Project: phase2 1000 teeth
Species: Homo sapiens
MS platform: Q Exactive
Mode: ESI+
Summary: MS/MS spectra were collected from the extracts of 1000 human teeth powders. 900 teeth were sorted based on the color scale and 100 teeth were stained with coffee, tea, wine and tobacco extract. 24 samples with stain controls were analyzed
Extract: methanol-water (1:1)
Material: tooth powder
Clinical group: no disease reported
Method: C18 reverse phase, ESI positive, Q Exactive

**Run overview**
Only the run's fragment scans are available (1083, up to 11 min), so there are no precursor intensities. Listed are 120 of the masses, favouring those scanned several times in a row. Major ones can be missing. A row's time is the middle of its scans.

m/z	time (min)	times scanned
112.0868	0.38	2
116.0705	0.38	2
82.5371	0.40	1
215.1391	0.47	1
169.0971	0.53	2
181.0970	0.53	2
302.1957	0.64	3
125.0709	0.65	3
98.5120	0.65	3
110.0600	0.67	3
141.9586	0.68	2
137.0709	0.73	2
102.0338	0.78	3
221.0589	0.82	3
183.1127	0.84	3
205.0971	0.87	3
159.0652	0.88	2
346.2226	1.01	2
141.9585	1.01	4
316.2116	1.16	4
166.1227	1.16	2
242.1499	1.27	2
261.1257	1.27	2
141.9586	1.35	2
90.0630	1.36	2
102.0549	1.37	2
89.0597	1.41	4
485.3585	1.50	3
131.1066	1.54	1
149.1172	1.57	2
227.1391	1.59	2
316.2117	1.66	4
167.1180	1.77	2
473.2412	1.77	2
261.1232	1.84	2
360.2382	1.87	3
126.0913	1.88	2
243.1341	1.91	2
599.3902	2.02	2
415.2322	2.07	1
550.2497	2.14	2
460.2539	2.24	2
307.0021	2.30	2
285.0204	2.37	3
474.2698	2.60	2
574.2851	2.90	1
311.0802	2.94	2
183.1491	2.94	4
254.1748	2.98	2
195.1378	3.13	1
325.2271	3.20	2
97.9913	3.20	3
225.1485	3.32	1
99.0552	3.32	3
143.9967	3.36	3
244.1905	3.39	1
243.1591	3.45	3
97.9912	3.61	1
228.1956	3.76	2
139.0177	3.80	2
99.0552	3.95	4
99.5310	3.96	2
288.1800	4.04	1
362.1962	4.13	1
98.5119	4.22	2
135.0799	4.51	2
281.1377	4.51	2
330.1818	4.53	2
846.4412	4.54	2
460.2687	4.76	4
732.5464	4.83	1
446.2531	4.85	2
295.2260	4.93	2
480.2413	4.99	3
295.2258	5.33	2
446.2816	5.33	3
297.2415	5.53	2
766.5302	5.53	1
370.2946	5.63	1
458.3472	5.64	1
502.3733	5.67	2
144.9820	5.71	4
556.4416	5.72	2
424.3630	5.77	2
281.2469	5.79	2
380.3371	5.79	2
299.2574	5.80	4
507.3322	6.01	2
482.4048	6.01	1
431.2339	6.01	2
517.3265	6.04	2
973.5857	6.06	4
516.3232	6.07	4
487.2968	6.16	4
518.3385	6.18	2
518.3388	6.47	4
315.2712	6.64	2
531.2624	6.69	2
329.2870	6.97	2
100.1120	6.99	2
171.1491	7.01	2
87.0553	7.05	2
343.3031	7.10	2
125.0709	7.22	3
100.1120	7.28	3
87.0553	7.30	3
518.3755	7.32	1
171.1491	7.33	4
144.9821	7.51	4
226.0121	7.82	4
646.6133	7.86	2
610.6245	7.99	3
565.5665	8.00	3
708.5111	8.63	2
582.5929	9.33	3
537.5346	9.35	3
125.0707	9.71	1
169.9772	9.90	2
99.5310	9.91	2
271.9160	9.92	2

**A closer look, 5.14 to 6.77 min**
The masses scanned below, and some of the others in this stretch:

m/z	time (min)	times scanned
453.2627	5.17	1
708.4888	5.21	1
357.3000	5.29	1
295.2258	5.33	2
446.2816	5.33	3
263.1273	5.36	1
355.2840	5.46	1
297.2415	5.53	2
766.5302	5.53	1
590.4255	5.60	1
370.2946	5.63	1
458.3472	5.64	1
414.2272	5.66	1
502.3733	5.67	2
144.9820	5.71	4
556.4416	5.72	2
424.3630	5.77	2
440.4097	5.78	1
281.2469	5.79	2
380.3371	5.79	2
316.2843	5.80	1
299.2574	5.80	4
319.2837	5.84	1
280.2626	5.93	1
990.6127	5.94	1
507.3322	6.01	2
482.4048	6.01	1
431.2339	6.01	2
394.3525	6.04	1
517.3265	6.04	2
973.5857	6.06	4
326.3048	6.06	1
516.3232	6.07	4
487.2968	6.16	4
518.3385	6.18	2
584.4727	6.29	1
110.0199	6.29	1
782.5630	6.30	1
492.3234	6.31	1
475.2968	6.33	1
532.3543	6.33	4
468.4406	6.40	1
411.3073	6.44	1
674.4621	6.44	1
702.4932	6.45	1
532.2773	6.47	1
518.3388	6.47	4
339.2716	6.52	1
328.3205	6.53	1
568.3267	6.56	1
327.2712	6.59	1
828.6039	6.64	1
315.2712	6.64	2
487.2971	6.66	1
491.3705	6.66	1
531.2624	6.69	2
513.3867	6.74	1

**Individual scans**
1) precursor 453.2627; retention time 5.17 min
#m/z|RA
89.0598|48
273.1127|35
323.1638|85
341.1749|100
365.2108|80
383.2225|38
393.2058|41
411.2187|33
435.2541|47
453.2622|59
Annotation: The ion is C28H37O5+. (p = 0.99).
Peak formulas, by exact mass:
m/z 273.1127 C16H17O4+
m/z 323.1638 C21H23O3+
m/z 341.1749 C21H25O4+
m/z 365.2108 C24H29O3+ loss of C4H8O2
m/z 383.2225 C24H31O4+ loss of C4H6O
m/z 393.2058 C25H29O4+ loss of C3H8O
m/z 435.2541 C28H35O4+ loss of H2O
m/z 453.2622 C28H37O5+ precursor

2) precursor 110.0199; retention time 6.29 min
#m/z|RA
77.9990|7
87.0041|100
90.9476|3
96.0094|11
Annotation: Reads as inorganic or metal-containing ion. (p = 0.92)

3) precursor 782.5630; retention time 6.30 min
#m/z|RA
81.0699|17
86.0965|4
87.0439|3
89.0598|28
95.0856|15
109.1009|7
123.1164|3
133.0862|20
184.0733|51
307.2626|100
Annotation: Best ion formula, uncertain: C42H82NNaO8P+. This scan alone may not settle the call. (p = 0.53).
Peak formulas, by exact mass:
m/z 81.0699 C6H9+
m/z 95.0856 C7H11+
m/z 109.1009 C8H13+
m/z 307.2626 C20H35O2+

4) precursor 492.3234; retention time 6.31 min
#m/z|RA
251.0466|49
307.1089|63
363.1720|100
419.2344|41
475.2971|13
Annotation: [M+NH4]+ of C28H43O4P; best candidate, uncertain: bis(2,4-ditert-butylphenyl) hydrogen phosphate, CC(C)(C)c1ccc(OP(=O)(O)Oc2ccc(C(C)(C)C)cc2C(C)(C)C)c(C(C)(C)C)c1. (p = 0.64).
Candidates for C28H43O4P [M+NH4]+, with the chance of each:
bis(2,4-ditert-butylphenyl) hydrogen phosphate, CC(C)(C)c1ccc(OP(=O)(O)Oc2ccc(C(C)(C)C)cc2C(C)(C)C)c(C(C)(C)C)c1 (0.64)
bis(2,6-ditert-butylphenyl) hydrogen phosphate, CC(C)(C)c1cccc(C(C)(C)C)c1OP(=O)(O)Oc1c(C(C)(C)C)cccc1C(C)(C)C (0.04)
bis(3,5-ditert-butylphenyl) hydrogen phosphate, CC(C)(C)c1cc(OP(=O)(O)Oc2cc(C(C)(C)C)cc(C(C)(C)C)c2)cc(C(C)(C)C)c1 (0.03)
not listed (0.29)
Peak formulas, by exact mass:
m/z 251.0466 C12H12O4P+
m/z 307.1089 C16H20O4P+
m/z 363.1720 C20H28O4P+
m/z 419.2344 C24H36O4P+ loss of C4H11N
m/z 475.2971 C28H44O4P+ loss of NH3

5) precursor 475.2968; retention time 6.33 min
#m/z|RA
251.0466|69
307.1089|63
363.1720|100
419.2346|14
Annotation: Appears at about the same time as scan 4, and together they fit one molecule, C28H43O4P, as [M+NH4]+ there and [M+H]+ here. [M+H]+ of C28H43O4P; best candidate, uncertain: bis(2,4-ditert-butylphenyl) hydrogen phosphate, CC(C)(C)c1ccc(OP(=O)(O)Oc2ccc(C(C)(C)C)cc2C(C)(C)C)c(C(C)(C)C)c1. (p = 0.51). Class: Organic phosphoric acids and derivatives.
Candidates for C28H43O4P [M+H]+, with the chance of each:
bis(2,4-ditert-butylphenyl) hydrogen phosphate, CC(C)(C)c1ccc(OP(=O)(O)Oc2ccc(C(C)(C)C)cc2C(C)(C)C)c(C(C)(C)C)c1 (0.51)
not listed (0.49)
Peak formulas, by exact mass:
m/z 251.0466 C12H12O4P+
m/z 307.1089 C16H20O4P+
m/z 363.1720 C20H28O4P+
m/z 419.2346 C24H36O4P+ loss of C4H8

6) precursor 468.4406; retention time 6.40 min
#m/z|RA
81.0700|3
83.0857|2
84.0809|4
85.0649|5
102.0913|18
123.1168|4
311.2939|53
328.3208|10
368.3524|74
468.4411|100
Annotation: Likely CCCCCCCCCCCCCCCCCC(=O)OCCN1C(C)(C)CC(O)CC1(C)C or a close isomer (C29H57NO3, [M+H]+). (p = 0.71). Class: Fatty Acyls.
Peak formulas, by exact mass:
m/z 81.0700 C6H9+
m/z 84.0809 C5H10N+
m/z 85.0649 C5H9O+
m/z 102.0913 C5H12NO+
m/z 123.1168 C9H15+
m/z 311.2939 C20H39O2+
m/z 328.3208 C20H42NO2+
m/z 368.3524 C23H46NO2+
m/z 468.4411 C29H58NO3+ precursor

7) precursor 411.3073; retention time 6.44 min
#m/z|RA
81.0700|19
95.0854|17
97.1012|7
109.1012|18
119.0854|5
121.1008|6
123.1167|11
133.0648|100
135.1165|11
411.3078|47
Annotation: Best ion formula, uncertain: C22H44NaO5+. Another ion of the same compound would help confirm this. (p = 0.54).
Peak formulas, by exact mass:
m/z 81.0700 C6H9+
m/z 95.0854 C7H11+
m/z 97.1012 C7H13+
m/z 109.1012 C8H13+
m/z 119.0854 C9H11+
m/z 121.1008 C9H13+
m/z 123.1167 C9H15+
m/z 133.0648 C9H9O+
m/z 135.1165 C10H15+
m/z 411.3078 C22H44NaO5+ precursor

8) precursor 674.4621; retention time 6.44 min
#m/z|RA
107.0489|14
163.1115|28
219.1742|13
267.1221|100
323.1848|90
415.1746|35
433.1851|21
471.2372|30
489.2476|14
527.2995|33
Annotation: [M+NH4]+ of C39H60O8, probably CC(C)(C)c1cc(CCC(=O)OCC(CO)(CO)COC(=O)CCc2cc(C(C)(C)C)c(O)c(C(C)(C)C)c2)cc(C(C)(C)C)c1O. (p = 0.77). Class: Benzene and substituted derivatives.
Candidates for C39H60O8 [M+NH4]+, with the chance of each:
CC(C)(C)c1cc(CCC(=O)OCC(CO)(CO)COC(=O)CCc2cc(C(C)(C)C)c(O)c(C(C)(C)C)c2)cc(C(C)(C)C)c1O (0.77)
not listed (0.23)
Peak formulas, by exact mass:
m/z 107.0489 C7H7O+ hydroxybenzyl
m/z 163.1115 C11H15O+
m/z 219.1742 C15H23O+ (piece *Cc1cc(C(C)(C)C)c(O)c(C(C)(C)C)c1)
m/z 267.1221 C14H19O5+
m/z 323.1848 C18H27O5+
m/z 433.1851 C23H29O8+
m/z 489.2476 C27H37O8+

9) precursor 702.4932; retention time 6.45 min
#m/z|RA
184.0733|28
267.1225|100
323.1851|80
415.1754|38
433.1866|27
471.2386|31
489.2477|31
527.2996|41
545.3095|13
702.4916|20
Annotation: Tentatively COCC(COC)(COC(=O)CCc1cc(C(C)(C)C)c(O)c(C(C)(C)C)c1)COC(=O)CCc1cc(C(C)(C)C)c(O)c(C(C)(C)C)c1 or a related isomer (C41H64O8, [M+NH4]+). (p = 0.51).
Peak formulas, by exact mass:
m/z 267.1225 C14H19O5+
m/z 323.1851 C18H27O5+
m/z 433.1866 C23H29O8+
m/z 489.2477 C27H37O8+
m/z 545.3095 C31H45O8+
m/z 702.4916 C41H68NO8+ precursor

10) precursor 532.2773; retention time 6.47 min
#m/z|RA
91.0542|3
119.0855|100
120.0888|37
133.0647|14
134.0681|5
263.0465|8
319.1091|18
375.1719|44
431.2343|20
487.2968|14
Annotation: By mass alone: 119.0855 C9H11+. Candidate ion formulas, none certain: C29H39N3NaO5+ 0.14.

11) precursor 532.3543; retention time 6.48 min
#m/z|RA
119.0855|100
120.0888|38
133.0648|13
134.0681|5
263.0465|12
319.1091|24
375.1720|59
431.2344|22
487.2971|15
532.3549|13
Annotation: Precursor loses C2H7N to 487.2971. By mass alone: 119.0855 C9H11+.

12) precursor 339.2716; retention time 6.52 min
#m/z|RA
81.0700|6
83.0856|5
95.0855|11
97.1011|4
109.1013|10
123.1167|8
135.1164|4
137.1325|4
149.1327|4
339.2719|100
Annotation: Candidate ion formulas, none certain: C21H39OS+ 0.86. If C21H39OS+: peaks explained: 149.1327 C11H17+, 137.1325 C10H17+, 135.1164 C10H15+, 123.1167 C9H15+, 109.1013 C8H13+, 97.1011 C7H13+, 95.0855 C7H11+, 83.0856 C6H11+, 81.0700 C6H9+.

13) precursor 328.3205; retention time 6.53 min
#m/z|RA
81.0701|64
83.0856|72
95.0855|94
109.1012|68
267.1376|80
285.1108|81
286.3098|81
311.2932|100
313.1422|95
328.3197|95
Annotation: C20H42NO2+; most likely C20H41NO2 as [M+H]+. No structure assigned. (p = 0.88).
Candidates, with the chance of each:
NAE 18:0, CCCCCCCCCCCCCCCCCC(=O)NCCO as [M+H]+ (0.10)
oleyl acetate, CCCCCCCCC=CCCCCCCCCOC(C)=O as [M+NH4]+ (0.05)
not listed (0.85)
Peak formulas, by exact mass:
m/z 81.0701 C6H9+
m/z 83.0856 C6H11+
m/z 95.0855 C7H11+
m/z 109.1012 C8H13+
m/z 286.3098 C18H40NO+ loss of C2H2O
m/z 311.2932 C20H39O2+ loss of NH3
m/z 328.3197 C20H42NO2+ precursor

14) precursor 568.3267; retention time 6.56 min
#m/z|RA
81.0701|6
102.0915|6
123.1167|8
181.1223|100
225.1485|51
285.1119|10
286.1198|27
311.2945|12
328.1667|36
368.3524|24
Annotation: By mass alone: 123.1167 C9H15+, 102.0915 C5H12NO+, 81.0701 C6H9+.

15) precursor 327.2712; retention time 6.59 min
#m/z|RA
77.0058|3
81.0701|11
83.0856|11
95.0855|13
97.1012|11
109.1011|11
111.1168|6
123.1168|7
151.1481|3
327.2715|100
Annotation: Best ion formula, uncertain: C20H39OS+. (p = 0.59).
Peak formulas, by exact mass:
m/z 77.0058 C2H5OS+
m/z 81.0701 C6H9+
m/z 83.0856 C6H11+
m/z 95.0855 C7H11+
m/z 97.1012 C7H13+
m/z 109.1011 C8H13+
m/z 111.1168 C8H15+
m/z 123.1168 C9H15+
m/z 151.1481 C11H19+
m/z 327.2715 C20H39OS+ precursor

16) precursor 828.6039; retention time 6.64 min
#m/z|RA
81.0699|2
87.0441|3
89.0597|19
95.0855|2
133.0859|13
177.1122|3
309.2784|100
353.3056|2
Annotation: Tentatively CCCCCCCCC=CCCCCCCCC(=O)OCCOCCOCCOCCOCCOCCOCCOCCOCCOCCOCCOCCO or a related isomer (C42H82O14, [M+NH4]+). (p = 0.68).
Peak formulas, by exact mass:
m/z 89.0597 C4H9O2+
m/z 133.0859 C6H13O3+
m/z 309.2784 C20H37O2+

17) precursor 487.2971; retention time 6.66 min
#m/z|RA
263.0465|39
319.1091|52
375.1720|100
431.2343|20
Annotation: [M+H]+ of C29H43O4P; best candidate, uncertain: CC(C)(C)c1cc2c(c(C(C)(C)C)c1)OP(=O)(O)Oc1c(cc(C(C)(C)C)cc1C(C)(C)C)C2. (p = 0.54). Class: Organic phosphoric acids and derivatives.
Candidates for C29H43O4P [M+H]+, with the chance of each:
CC(C)(C)c1cc2c(c(C(C)(C)C)c1)OP(=O)(O)Oc1c(cc(C(C)(C)C)cc1C(C)(C)C)C2 (0.54)
CC(C)(C)c1ccc2c(C(C)(C)C)c1Cc1c(C(C)(C)C)ccc(c1C(C)(C)C)OP(=O)(O)O2 (0.04)
COP1(=O)Oc2c(cc(C(C)(C)C)cc2C(C)(C)C)-c2cc(C(C)(C)C)cc(C(C)(C)C)c2O1 (0.04)
CC(C)(C)c1cc2c(c(C(C)(C)C)c1)Cc1c(cc(C(C)(C)C)cc1C(C)(C)C)OP(=O)(O)O2 (0.04)
not listed (0.34)
Peak formulas, by exact mass:
m/z 263.0465 C13H12O4P+
m/z 319.1091 C17H20O4P+
m/z 375.1720 C21H28O4P+
m/z 431.2343 C25H36O4P+ loss of C4H8

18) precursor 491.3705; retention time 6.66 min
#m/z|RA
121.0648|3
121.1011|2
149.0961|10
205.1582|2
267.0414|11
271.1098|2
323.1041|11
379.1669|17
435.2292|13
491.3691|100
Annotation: Best ion formula, uncertain: C28H52NaO5+. This scan alone may not settle the call.

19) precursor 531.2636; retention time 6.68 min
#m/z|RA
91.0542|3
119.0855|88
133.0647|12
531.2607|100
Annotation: Elutes with scan 17, and together they fit one molecule, C29H43O4P, as [M+H]+ there and [M+2Na-H]+ here. Without that clue: Candidate ion formulas, none certain: C22H43O14+ 0.75. If right, neutral C22H42O14, [M+H]+. If C22H43O14+: fragment formulas: 133.0647 C9H9O+, 119.0855 C9H11+.

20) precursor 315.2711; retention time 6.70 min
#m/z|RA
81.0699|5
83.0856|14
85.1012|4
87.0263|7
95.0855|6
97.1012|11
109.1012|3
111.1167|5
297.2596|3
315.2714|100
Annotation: C19H39OS+; most likely C19H38OS as [M+H]+. No structure assigned. (p = 0.77).
Peak formulas, by exact mass:
m/z 81.0699 C6H9+
m/z 83.0856 C6H11+
m/z 85.1012 C6H13+
m/z 87.0263 C4H7S+
m/z 95.0855 C7H11+
m/z 97.1012 C7H13+
m/z 109.1012 C8H13+
m/z 111.1167 C8H15+
m/z 297.2596 C19H37S+ loss of H2O
m/z 315.2714 C19H39OS+ precursor

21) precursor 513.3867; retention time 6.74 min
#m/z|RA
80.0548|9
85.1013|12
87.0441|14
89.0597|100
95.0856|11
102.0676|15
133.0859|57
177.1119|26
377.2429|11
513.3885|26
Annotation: By mass alone: 133.0859 C6H13O3+, 95.0856 C7H11+, 89.0597 C4H9O2+, 87.0441 C4H7O2+, 85.1013 C6H13+. Commonly read as 133.0859 (polyethylene glycol unit), 89.0597 (polyethylene glycol unit), though other structures fit.

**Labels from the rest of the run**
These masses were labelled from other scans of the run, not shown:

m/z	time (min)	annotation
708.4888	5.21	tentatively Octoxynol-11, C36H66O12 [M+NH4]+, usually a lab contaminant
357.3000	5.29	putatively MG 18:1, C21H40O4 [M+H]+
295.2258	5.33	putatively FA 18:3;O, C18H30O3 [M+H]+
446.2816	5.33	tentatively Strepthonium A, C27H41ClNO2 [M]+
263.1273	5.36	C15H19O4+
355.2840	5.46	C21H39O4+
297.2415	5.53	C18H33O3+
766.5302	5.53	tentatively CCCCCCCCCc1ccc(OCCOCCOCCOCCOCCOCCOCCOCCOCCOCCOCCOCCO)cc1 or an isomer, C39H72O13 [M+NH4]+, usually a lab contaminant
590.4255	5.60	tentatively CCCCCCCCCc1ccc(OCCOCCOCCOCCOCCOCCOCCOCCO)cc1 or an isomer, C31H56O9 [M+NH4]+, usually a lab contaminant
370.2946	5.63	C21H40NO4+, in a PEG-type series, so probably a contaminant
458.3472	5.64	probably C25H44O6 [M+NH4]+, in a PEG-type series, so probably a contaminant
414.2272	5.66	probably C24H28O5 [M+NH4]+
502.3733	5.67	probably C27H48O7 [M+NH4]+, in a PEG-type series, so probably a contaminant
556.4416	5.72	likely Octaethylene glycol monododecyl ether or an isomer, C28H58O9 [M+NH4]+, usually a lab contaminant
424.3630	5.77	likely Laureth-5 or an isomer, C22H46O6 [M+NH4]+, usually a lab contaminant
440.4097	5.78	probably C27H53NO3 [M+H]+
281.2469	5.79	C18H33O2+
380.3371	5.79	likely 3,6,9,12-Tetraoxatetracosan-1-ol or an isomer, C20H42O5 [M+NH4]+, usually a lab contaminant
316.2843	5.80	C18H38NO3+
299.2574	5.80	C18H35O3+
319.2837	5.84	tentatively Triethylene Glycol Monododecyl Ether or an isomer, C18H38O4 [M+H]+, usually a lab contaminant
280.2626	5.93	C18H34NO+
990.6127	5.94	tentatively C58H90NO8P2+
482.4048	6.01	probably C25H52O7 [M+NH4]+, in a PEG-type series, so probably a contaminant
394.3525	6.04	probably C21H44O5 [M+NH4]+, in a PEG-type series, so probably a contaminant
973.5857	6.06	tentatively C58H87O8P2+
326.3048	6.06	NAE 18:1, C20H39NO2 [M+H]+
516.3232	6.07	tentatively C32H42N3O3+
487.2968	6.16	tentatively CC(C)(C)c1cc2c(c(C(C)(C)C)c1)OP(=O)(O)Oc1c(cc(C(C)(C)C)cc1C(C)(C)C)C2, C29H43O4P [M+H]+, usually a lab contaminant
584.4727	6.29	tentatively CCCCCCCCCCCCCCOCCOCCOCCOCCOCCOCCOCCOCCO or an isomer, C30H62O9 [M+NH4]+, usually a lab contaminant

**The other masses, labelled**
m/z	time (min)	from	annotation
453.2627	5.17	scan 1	C28H37O5+
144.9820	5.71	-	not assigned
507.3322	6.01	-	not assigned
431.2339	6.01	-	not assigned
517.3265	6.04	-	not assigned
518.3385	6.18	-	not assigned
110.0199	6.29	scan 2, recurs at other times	probably an inorganic or metal-containing ion (perhaps background, or a peak's tail)
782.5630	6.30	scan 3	tentatively C42H82NNaO8P+
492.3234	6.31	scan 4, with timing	probably [M+NH4]+ of the molecule that gives 475.2968 (C28H43O4P), usually a lab contaminant
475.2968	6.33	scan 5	tentatively bis(2,4-ditert-butylphenyl) hydrogen phosphate, C28H43O4P [M+H]+, usually a lab contaminant
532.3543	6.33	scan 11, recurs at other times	not assigned (perhaps background, or a peak's tail)
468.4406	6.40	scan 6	likely CCCCCCCCCCCCCCCCCC(=O)OCCN1C(C)(C)CC(O)CC1(C)C or an isomer, C29H57NO3 [M+H]+, usually a lab contaminant
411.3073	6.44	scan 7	tentatively C22H44NaO5+
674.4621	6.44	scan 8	likely CC(C)(C)c1cc(CCC(=O)OCC(CO)(CO)COC(=O)CCc2cc(C(C)(C)C)c(O)c(C(C)(C)C)c2)cc(C(C)(C)C)c1O, C39H60O8 [M+NH4]+, usually a lab contaminant
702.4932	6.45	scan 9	tentatively COCC(COC)(COC(=O)CCc1cc(C(C)(C)C)c(O)c(C(C)(C)C)c1)COC(=O)CCc1cc(C(C)(C)C)c(O)c(C(C)(C)C)c1 or an isomer, C41H64O8 [M+NH4]+, usually a lab contaminant
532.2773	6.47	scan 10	not assigned
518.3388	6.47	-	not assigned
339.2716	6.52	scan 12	not assigned
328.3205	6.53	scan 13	probably C20H41NO2 [M+H]+
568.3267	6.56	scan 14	not assigned
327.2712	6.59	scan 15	tentatively C20H39OS+
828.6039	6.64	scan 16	tentatively CCCCCCCCC=CCCCCCCCC(=O)OCCOCCOCCOCCOCCOCCOCCOCCOCCOCCOCCOCCO or an isomer, C42H82O14 [M+NH4]+, usually a lab contaminant
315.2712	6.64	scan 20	probably C19H38OS [M+H]+
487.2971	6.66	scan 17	tentatively CC(C)(C)c1cc2c(c(C(C)(C)C)c1)OP(=O)(O)Oc1c(cc(C(C)(C)C)cc1C(C)(C)C)C2, C29H43O4P [M+H]+, usually a lab contaminant
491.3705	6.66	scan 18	tentatively C28H52NaO5+
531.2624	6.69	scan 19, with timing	probably [M+2Na-H]+ of the molecule that gives 487.2971 (C29H43O4P), usually a lab contaminant
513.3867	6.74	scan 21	not assigned

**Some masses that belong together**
- At 6.33 min, 2 masses probably come from one molecule, tentatively bis(2,4-ditert-butylphenyl) hydrogen phosphate (C28H43O4P), usually a lab contaminant: 475.2968 [M+H]+ and 492.3234 [M+NH4]+.
- At 6.66 min, 2 masses probably come from one molecule, tentatively CC(C)(C)c1cc2c(c(C(C)(C)C)c1)OP(=O)(O)Oc1c(cc(C(C)(C)C)cc1C(C)(C)C)C2 (C29H43O4P), usually a lab contaminant: 487.2971 [M+H]+ and 531.2624 [M+2Na-H]+.